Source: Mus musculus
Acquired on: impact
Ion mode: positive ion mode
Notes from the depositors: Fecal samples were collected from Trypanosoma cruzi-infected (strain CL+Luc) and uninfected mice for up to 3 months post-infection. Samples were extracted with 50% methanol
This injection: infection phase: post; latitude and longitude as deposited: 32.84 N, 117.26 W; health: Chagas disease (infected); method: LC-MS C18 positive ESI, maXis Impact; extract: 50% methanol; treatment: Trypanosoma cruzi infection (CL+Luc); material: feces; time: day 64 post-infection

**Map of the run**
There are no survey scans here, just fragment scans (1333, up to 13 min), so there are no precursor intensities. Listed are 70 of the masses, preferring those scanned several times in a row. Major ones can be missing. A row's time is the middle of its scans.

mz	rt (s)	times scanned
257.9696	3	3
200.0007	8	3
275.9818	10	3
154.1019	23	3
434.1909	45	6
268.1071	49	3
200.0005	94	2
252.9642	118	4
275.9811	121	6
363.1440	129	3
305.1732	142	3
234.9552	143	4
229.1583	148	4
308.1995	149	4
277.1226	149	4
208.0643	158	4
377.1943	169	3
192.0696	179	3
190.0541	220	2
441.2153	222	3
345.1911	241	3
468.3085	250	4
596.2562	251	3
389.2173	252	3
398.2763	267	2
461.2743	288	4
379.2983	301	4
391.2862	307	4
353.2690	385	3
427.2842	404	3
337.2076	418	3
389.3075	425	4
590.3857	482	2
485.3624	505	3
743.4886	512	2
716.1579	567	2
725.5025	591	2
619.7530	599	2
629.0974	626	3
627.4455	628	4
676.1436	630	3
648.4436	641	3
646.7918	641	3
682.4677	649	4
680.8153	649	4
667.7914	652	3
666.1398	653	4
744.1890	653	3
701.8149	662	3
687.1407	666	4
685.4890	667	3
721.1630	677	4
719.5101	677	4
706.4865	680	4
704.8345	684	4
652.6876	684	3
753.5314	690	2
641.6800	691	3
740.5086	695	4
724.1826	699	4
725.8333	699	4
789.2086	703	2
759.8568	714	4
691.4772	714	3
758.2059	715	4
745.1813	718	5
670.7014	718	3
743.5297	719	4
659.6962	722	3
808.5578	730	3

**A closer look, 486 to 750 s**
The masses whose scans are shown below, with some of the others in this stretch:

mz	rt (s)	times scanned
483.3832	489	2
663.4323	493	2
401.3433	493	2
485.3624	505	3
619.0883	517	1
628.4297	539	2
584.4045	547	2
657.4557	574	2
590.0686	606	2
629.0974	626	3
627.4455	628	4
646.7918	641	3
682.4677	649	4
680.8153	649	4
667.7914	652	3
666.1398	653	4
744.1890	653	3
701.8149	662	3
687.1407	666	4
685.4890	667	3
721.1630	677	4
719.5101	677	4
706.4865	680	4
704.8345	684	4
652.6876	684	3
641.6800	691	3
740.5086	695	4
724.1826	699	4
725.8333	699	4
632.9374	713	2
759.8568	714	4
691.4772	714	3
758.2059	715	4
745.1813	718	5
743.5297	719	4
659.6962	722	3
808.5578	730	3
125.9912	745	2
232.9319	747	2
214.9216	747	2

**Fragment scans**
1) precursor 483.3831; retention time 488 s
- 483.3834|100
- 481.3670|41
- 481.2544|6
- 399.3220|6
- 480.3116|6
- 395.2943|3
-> Tentative composition C30H52NaO3+.

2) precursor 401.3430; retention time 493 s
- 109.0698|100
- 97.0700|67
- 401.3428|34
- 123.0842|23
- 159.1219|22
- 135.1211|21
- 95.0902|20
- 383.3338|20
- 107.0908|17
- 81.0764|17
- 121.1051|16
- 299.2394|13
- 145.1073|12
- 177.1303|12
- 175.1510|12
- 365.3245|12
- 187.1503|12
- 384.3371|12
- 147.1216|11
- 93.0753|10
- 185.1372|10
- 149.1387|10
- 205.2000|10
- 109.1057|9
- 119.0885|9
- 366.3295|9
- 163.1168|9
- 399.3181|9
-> Ion C27H45O2+, likely [M+H]+ of C27H44O2; structure open. Some main peaks are unassigned, so the spectrum may be mixed.

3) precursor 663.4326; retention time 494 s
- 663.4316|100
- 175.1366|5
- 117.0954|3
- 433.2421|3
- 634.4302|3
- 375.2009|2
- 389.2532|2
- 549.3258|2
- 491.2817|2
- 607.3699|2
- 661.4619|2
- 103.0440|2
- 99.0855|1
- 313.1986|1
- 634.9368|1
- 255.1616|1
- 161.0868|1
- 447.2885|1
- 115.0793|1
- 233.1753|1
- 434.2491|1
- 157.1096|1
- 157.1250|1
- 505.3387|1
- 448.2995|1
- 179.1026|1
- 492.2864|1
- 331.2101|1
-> Precursor loses C4H8 to 607.3699. Formula: undetermined. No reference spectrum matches.

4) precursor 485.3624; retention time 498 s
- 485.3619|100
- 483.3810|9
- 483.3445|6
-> Ion formula C29H50NaO4+; adduct and structure open. Another ion of the same compound would help confirm this.

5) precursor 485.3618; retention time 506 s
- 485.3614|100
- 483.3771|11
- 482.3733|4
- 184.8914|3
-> Ion formula C29H50NaO4+; adduct and structure open. Another ion of the same compound would help confirm this.

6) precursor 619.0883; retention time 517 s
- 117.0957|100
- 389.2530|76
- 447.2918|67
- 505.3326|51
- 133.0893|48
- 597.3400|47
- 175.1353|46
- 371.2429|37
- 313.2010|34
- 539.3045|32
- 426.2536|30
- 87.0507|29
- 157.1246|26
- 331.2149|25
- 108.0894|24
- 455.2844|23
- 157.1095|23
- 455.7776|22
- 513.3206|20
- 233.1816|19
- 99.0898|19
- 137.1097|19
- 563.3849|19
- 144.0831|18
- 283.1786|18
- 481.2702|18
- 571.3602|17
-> Fragments with one fitting formula: 157.1246 C9H17O2+, 137.1097 C8H13N2+. Formula: undetermined. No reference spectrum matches.

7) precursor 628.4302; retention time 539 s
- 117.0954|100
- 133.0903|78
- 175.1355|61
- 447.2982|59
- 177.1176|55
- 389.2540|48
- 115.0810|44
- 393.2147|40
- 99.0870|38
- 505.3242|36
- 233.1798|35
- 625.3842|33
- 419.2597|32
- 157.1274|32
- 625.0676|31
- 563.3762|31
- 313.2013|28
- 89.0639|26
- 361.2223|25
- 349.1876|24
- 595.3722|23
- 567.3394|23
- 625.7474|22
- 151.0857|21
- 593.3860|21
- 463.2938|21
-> Likely siloxane background ion. A better scan would help confirm this.

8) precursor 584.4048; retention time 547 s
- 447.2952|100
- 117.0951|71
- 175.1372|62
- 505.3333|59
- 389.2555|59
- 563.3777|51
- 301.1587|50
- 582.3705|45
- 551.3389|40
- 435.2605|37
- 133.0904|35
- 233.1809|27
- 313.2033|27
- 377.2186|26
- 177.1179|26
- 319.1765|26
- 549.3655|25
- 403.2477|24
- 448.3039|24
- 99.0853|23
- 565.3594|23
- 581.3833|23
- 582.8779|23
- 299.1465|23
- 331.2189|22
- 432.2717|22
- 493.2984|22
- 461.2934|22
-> Tentative composition C28H58NO11+. The call may need more than this one scan. Some main peaks are unassigned, so the spectrum may be mixed.

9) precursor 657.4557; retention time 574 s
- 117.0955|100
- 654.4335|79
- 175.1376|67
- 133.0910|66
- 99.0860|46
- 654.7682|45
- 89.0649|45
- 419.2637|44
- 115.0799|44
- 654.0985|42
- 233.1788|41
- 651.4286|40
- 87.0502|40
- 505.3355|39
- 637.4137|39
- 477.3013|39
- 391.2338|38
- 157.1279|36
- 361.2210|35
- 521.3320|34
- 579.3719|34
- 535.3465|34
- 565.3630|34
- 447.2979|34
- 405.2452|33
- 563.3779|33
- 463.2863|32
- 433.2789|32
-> Tentative composition C34H66NaO10+. The call may need more than this one scan. Some main peaks are unassigned, so the spectrum may be mixed.

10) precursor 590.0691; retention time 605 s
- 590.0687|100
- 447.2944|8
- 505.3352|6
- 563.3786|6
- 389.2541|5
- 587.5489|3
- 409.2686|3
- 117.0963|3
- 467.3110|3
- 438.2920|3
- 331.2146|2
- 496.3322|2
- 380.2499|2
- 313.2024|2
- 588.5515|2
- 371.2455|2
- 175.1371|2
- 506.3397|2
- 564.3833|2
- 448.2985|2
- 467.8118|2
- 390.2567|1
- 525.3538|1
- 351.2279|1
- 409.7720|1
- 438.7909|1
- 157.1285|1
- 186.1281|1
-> Likely inorganic or metal-containing ion. A better scan would help confirm this.

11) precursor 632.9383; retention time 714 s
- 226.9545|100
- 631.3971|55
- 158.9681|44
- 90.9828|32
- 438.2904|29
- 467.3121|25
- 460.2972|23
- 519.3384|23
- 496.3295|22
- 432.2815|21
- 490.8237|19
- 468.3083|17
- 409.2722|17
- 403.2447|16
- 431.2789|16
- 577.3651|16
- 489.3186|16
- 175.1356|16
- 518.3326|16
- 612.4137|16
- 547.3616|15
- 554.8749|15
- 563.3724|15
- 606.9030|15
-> Likely inorganic or metal-containing ion. A better scan would help confirm this.

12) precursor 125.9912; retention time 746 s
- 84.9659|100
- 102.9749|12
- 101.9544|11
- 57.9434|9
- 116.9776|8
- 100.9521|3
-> Likely inorganic or metal-containing ion.

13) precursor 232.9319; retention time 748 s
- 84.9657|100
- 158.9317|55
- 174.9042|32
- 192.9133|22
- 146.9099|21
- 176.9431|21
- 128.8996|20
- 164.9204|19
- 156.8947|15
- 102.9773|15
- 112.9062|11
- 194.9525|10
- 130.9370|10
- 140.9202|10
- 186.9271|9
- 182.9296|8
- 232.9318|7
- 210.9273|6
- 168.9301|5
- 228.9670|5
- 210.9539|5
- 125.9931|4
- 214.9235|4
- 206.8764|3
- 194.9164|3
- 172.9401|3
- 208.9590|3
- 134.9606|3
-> Likely inorganic or metal-containing ion.

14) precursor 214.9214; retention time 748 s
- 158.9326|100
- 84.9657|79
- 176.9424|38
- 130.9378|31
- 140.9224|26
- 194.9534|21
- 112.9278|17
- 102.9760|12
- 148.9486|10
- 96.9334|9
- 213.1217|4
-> Likely inorganic or metal-containing ion.

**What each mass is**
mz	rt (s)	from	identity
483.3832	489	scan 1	tentatively C30H52NaO3+
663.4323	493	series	probably an ethoxylated polymer, in a series 44.026 Da apart in neutral mass
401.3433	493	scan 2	probably C27H44O2 [M+H]+ (the spectrum may be mixed)
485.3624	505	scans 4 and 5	probably C29H50NaO4+
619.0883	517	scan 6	unknown
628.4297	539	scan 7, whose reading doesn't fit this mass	unknown
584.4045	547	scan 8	tentatively C28H58NO11+ (the spectrum may be mixed)
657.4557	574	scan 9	tentatively C34H66NaO10+ (the spectrum may be mixed), in a PEG-type series, so probably a contaminant
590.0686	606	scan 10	probably an inorganic or metal-containing ion
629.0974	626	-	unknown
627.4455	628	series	probably an ethoxylated polymer, in a series 44.026 Da apart in neutral mass
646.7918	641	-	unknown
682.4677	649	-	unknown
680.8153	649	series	probably an ethoxylated polymer, in a series 44.026 Da apart in neutral mass
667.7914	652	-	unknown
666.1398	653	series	probably an ethoxylated polymer, in a series 44.026 Da apart in neutral mass
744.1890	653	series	probably an ethoxylated polymer, in a series 44.026 Da apart in neutral mass
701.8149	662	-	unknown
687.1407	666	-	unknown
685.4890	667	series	probably an ethoxylated polymer, in a series 44.026 Da apart in neutral mass
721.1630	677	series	probably an ethoxylated polymer, in a series 44.026 Da apart in neutral mass
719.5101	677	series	probably an ethoxylated polymer, in a series 44.026 Da apart in neutral mass
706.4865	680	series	probably an ethoxylated polymer, in a series 44.026 Da apart in neutral mass
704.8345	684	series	probably an ethoxylated polymer, in a series 44.026 Da apart in neutral mass
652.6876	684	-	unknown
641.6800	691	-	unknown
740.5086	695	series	probably an ethoxylated polymer, in a series 44.026 Da apart in neutral mass
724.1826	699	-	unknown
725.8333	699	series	probably an ethoxylated polymer, in a series 44.026 Da apart in neutral mass
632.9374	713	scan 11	probably an inorganic or metal-containing ion
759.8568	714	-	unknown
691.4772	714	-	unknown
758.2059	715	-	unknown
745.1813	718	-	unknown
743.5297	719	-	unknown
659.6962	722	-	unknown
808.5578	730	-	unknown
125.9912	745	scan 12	probably an inorganic or metal-containing ion
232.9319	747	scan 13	probably an inorganic or metal-containing ion
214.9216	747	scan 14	probably an inorganic or metal-containing ion